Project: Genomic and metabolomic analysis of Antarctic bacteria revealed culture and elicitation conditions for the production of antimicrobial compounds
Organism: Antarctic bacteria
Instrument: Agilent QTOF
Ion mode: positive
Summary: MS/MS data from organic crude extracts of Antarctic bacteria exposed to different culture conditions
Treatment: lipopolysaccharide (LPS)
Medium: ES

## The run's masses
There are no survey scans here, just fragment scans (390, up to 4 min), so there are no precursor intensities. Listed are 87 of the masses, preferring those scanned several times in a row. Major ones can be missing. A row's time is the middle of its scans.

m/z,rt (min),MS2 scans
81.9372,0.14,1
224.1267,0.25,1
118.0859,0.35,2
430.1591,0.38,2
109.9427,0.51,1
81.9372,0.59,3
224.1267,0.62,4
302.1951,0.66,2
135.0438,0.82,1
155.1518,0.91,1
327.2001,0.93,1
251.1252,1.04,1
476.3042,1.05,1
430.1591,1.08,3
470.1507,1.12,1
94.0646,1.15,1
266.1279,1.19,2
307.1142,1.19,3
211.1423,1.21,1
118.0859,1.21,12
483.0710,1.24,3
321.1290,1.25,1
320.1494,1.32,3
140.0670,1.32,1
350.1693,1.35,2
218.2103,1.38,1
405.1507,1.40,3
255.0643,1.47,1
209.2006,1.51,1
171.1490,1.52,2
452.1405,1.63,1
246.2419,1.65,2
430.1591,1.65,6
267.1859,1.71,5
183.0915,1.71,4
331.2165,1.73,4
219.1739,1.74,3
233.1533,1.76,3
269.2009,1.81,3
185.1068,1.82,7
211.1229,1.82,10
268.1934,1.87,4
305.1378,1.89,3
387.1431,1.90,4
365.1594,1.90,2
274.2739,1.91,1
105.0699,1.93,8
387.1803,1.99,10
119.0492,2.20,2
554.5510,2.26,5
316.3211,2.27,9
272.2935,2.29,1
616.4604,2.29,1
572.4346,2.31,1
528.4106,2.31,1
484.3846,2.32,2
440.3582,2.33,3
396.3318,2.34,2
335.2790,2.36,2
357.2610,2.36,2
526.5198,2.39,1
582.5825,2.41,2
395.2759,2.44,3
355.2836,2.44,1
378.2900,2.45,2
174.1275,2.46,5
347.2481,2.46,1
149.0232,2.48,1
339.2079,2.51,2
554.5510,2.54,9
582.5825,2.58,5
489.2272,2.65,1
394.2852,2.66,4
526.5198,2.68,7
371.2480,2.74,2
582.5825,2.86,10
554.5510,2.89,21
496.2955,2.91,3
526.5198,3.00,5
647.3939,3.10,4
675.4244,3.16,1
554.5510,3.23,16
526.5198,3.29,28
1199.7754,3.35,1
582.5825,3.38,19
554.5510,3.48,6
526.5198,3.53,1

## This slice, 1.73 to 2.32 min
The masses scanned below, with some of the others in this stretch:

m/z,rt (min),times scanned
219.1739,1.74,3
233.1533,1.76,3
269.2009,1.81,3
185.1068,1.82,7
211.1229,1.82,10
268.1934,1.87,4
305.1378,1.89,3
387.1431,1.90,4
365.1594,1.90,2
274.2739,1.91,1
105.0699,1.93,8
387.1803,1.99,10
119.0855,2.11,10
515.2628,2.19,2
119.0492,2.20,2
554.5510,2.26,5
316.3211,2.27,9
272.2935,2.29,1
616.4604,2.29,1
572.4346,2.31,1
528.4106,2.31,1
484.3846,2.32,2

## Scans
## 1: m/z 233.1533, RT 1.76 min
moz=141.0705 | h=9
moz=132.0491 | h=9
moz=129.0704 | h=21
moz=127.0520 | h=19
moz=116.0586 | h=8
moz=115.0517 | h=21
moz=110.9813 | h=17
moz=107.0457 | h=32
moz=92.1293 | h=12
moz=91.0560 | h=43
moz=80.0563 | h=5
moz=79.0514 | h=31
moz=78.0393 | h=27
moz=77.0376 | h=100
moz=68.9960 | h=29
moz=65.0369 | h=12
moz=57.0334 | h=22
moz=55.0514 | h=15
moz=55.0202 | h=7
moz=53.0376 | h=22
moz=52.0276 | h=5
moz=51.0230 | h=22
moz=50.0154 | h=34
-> Ion C15H21O2+, likely [M+H]+ of C15H20O2; structure open. Estimated probability 0.80.
Assigned peaks: 51.0230 C4H3+; 53.0376 C4H5+; 57.0334 C3H5O+; 65.0369 C5H5+; 68.9960 C3HO2+; 77.0376 C6H5+; 129.0704 C10H9+

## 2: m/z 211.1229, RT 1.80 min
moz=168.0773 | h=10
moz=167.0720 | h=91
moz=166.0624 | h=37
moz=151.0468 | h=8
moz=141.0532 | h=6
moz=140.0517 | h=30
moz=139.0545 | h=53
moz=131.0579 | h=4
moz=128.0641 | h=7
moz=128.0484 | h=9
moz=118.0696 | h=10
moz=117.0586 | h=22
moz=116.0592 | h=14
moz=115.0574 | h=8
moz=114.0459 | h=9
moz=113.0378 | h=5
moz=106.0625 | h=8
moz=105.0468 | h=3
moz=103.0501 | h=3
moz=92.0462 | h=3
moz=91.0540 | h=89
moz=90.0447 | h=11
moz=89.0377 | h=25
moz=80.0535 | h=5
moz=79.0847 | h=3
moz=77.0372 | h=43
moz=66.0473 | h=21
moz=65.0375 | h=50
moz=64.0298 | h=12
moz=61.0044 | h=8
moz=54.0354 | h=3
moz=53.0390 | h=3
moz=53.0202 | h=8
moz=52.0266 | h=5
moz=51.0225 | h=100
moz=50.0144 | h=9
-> Ion C14H15N2+, likely [M+H]+ of C14H14N2; structure open. Estimated probability 0.87.
Chance of each structure for C14H14N2 [M+H]+: 0.07 N,N-diphenylaziridin-1-amine, c1ccc(N(c2ccccc2)N2CC2)cc1; 0.05 2-ethenyl-1,1-diphenylhydrazine, C=CNN(c1ccccc1)c1ccccc1; 0.88 not listed
Assigned peaks: 51.0225 C4H3+; 65.0375 C5H5+; 77.0372 C6H5+; 89.0377 C7H5+; 91.0540 C7H7+; 113.0378 C9H5+ loss of C5H10N2; 128.0484 C9H6N+ loss of C5H9N; 139.0545 C11H7+ loss of C3H8N2

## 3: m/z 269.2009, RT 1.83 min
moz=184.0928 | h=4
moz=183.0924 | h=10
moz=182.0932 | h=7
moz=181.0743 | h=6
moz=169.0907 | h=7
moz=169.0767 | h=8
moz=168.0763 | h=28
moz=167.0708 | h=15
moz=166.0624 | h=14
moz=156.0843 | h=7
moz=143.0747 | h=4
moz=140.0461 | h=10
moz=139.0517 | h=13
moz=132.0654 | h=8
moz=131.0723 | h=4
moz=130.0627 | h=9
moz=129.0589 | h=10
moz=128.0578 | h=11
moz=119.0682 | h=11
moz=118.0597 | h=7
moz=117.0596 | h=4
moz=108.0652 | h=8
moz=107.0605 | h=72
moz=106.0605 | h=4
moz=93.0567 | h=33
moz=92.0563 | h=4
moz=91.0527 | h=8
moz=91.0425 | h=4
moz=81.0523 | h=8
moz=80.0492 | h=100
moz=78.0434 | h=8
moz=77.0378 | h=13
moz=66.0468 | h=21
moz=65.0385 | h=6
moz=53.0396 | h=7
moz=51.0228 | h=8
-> Likely 6PPD, CC(C)CC(C)Nc1ccc(Nc2ccccc2)cc1 (C18H24N2, [M+H]+). Estimated probability 0.86.
Chance of each structure for C18H24N2 [M+H]+: 0.86 6PPD, CC(C)CC(C)Nc1ccc(Nc2ccccc2)cc1; 0.04 4-N-hexan-2-yl-1-N-phenylbenzene-1,4-diamine, CCCCC(C)Nc1ccc(Nc2ccccc2)cc1; 0.10 not listed
Assigned peaks: 51.0228 C4H3+; 53.0396 C4H5+; 65.0385 C5H5+; 77.0378 C6H5+ phenyl; 80.0492 C5H6N+; 91.0527 C7H7+; 107.0605 C6H7N2+; 183.0924 C12H11N2+ loss of C6H14

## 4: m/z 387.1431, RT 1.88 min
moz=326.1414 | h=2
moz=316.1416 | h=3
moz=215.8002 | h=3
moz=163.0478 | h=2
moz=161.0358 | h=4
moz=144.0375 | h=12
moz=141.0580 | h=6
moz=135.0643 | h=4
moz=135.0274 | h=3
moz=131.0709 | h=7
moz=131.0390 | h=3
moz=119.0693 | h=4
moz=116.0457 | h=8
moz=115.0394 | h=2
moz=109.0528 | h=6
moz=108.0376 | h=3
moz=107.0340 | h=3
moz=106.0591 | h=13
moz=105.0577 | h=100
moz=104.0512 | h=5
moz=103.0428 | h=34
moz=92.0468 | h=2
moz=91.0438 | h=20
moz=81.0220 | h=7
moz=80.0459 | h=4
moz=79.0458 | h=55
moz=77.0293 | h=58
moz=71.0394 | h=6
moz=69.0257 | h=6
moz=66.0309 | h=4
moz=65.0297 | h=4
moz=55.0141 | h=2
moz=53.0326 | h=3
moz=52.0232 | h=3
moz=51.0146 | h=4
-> Ion formula probably C19H24NaO7+. This ion alone may not settle the call. Some main peaks are unassigned, so the spectrum may be mixed.

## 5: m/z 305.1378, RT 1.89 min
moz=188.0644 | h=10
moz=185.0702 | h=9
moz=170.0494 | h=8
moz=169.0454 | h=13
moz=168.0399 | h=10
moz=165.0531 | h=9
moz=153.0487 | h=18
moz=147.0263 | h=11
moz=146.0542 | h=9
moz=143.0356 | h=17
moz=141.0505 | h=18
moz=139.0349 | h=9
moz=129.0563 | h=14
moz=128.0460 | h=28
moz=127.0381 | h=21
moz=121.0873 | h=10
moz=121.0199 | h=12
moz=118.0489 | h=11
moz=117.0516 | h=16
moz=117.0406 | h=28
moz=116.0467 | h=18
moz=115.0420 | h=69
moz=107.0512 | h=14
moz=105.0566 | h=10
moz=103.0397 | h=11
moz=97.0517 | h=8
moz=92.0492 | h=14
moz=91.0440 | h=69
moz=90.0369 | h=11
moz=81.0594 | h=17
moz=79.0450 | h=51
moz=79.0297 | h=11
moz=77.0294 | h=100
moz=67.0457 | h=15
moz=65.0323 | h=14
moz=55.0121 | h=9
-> Ion formula C17H21O5+; adduct and structure open. A better scan would help confirm this. Some main peaks are unassigned, so the spectrum may be mixed.

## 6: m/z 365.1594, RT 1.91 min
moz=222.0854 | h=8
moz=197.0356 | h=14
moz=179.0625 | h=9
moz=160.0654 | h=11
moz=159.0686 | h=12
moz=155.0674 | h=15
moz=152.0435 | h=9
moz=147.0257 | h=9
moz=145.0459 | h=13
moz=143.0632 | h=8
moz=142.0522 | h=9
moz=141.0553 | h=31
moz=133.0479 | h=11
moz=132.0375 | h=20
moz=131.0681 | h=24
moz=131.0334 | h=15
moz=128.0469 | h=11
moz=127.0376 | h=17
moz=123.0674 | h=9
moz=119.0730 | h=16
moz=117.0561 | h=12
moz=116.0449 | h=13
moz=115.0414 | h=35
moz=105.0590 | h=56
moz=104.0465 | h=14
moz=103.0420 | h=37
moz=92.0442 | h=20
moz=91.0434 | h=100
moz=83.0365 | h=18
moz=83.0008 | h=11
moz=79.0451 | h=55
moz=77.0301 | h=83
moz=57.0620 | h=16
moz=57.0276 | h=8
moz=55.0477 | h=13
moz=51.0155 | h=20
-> Ion formula probably C19H25O7+. A better scan would help confirm this. Some main peaks are unassigned, so the spectrum may be mixed.

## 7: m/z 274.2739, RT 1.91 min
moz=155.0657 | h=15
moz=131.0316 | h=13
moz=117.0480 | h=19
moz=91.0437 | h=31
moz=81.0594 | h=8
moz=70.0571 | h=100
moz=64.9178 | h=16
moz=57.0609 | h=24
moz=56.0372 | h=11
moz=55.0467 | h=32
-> Ion formula probably C16H36NO2+. A better scan would help confirm this. Some main peaks are unassigned, so the spectrum may be mixed.

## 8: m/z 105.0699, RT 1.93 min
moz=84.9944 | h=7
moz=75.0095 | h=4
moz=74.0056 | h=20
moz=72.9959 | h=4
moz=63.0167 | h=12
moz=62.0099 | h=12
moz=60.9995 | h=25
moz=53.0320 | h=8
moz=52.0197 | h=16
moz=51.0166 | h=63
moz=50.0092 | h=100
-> Ion formula C8H9+; adduct and structure open. Some main peaks are unassigned, so the spectrum may be mixed.

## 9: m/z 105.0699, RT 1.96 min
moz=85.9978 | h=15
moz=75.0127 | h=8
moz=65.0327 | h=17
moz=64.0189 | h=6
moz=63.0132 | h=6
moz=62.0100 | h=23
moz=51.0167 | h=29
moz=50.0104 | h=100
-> Ion formula C8H9+; adduct and structure open. Some main peaks are unassigned, so the spectrum may be mixed.

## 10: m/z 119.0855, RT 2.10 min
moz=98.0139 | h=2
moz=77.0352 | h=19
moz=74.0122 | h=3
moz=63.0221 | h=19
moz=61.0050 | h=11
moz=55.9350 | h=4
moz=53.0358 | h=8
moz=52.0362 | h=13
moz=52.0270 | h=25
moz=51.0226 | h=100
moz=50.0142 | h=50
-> Ion formula C9H11+; adduct and structure open. A better scan would help confirm this. Estimated probability 0.97.
Assigned peaks: 51.0226 C4H3+ loss of C5H8; 63.0221 C5H3+ loss of C4H8

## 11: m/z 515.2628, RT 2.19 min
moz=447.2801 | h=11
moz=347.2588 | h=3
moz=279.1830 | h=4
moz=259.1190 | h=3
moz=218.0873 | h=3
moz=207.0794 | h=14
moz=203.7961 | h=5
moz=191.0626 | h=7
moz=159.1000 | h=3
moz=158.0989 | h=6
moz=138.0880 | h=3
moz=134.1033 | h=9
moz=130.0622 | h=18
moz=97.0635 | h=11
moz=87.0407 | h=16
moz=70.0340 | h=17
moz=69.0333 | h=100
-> Ion formula probably C24H44KO9+. This ion alone may not settle the call. Estimated probability 0.54.
Assigned peaks: 69.0333 C4H5O+; 97.0635 C6H9O+

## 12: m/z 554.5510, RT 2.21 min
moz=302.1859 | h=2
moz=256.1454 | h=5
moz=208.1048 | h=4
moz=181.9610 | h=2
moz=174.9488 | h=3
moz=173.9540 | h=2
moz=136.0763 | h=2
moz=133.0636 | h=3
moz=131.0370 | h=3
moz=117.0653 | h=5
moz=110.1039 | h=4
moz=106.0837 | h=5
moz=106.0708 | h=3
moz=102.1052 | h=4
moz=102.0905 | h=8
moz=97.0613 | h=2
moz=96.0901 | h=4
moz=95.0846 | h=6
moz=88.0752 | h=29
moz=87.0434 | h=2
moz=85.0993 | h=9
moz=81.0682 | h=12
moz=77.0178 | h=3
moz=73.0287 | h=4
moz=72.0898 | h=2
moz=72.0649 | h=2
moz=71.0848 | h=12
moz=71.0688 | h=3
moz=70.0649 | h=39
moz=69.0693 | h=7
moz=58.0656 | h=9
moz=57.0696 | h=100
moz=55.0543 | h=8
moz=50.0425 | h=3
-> Ion formula probably C35H72NO3+. Estimated probability 0.88.
Assigned peaks: 55.0543 C4H7+; 57.0696 C4H9+; 69.0693 C5H9+; 71.0848 C5H11+; 73.0287 C3H5O2+; 81.0682 C6H9+; 85.0993 C6H13+; 95.0846 C7H11+

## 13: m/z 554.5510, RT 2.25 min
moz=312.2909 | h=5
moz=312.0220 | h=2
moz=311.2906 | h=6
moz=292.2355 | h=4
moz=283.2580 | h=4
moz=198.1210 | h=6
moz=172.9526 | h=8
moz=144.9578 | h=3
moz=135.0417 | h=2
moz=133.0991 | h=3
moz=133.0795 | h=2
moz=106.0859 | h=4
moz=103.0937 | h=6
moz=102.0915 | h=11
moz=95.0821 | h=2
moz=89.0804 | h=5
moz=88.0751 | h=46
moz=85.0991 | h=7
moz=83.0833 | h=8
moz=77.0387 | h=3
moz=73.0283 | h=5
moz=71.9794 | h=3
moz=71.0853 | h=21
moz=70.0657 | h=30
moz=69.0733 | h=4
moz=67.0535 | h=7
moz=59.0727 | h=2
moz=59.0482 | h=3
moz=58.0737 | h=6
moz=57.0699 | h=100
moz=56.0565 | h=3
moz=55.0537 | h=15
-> Ion formula probably C35H72NO3+. Estimated probability 0.88.
Assigned peaks: 55.0537 C4H7+; 57.0699 C4H9+; 67.0535 C5H7+; 71.0853 C5H11+; 73.0283 C3H5O2+; 311.2906 C20H39O2+; 312.2909 C19H38NO2+

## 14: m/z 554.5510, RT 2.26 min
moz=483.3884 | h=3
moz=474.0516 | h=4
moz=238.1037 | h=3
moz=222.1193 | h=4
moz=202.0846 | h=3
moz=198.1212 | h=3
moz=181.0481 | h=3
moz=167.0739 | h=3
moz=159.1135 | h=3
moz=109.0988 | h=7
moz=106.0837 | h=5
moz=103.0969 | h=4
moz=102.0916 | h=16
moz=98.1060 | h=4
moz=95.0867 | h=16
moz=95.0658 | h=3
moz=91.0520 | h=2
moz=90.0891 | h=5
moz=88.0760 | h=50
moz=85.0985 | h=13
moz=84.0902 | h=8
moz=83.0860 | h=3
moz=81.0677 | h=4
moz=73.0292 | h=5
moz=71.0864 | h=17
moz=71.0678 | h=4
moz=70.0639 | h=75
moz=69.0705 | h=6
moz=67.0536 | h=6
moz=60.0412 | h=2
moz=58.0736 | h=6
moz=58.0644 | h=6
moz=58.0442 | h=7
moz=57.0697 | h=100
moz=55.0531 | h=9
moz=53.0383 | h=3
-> Ion formula probably C35H72NO3+. Estimated probability 0.88.
Assigned peaks: 55.0531 C4H7+; 57.0697 C4H9+; 67.0536 C5H7+; 69.0705 C5H9+; 71.0864 C5H11+; 73.0292 C3H5O2+; 95.0867 C7H11+

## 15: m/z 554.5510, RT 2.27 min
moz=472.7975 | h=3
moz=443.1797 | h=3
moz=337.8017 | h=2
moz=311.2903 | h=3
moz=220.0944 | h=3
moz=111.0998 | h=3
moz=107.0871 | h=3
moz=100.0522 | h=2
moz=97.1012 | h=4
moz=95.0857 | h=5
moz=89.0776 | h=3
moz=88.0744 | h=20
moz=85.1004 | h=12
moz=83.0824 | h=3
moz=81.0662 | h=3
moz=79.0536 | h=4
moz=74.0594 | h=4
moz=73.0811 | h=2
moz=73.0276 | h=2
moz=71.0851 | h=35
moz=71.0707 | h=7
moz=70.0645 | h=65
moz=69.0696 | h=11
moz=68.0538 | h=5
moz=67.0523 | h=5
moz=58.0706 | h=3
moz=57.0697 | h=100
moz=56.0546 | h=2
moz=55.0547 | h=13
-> Ion formula probably C35H72NO3+. Estimated probability 0.88.
Assigned peaks: 55.0547 C4H7+; 57.0697 C4H9+; 69.0696 C5H9+; 71.0851 C5H11+; 79.0536 C6H7+; 85.1004 C6H13+; 95.0857 C7H11+

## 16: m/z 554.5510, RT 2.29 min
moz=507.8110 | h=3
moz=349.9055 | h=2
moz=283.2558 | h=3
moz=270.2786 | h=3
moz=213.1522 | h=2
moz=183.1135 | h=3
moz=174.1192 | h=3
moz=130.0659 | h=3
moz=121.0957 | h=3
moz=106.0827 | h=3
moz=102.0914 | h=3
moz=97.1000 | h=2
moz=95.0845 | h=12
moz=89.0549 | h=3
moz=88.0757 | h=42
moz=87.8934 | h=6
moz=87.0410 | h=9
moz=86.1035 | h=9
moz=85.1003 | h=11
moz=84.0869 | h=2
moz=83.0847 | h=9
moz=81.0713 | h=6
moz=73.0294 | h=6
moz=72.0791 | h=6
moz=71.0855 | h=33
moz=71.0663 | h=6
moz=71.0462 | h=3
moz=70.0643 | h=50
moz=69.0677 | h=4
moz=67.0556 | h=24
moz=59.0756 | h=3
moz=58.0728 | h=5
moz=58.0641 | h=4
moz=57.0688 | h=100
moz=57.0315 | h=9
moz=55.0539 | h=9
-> Ion formula probably C35H72NO3+. Estimated probability 0.88.
Assigned peaks: 55.0539 C4H7+; 57.0688 C4H9+; 67.0556 C5H7+; 71.0855 C5H11+; 73.0294 C3H5O2+; 83.0847 C6H11+; 85.1003 C6H13+; 95.0845 C7H11+

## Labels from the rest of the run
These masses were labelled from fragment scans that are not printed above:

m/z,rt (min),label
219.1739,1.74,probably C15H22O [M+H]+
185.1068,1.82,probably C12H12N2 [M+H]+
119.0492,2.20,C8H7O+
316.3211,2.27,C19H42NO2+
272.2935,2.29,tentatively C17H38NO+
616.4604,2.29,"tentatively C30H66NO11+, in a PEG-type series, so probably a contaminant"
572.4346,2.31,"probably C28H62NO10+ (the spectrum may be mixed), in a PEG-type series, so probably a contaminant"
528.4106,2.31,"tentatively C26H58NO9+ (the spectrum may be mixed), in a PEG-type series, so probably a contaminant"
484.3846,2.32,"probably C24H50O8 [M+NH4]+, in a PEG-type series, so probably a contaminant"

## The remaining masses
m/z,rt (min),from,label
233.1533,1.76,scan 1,probably C15H20O2 [M+H]+
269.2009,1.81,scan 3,"likely 6PPD, C18H24N2 [M+H]+, usually a lab contaminant"
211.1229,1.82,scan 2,probably C14H14N2 [M+H]+
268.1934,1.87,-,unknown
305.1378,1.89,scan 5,probably C17H21O5+ (the spectrum may be mixed)
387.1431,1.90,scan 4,tentatively C19H24NaO7+ (the spectrum may be mixed)
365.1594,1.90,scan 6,tentatively C19H25O7+ (the spectrum may be mixed)
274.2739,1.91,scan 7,tentatively C16H36NO2+ (the spectrum may be mixed)
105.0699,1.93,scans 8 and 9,probably C8H9+ (the spectrum may be mixed)
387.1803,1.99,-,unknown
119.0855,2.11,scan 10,probably C9H11+
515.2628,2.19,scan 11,tentatively C24H44KO9+
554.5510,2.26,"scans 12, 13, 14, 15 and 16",tentatively C35H72NO3+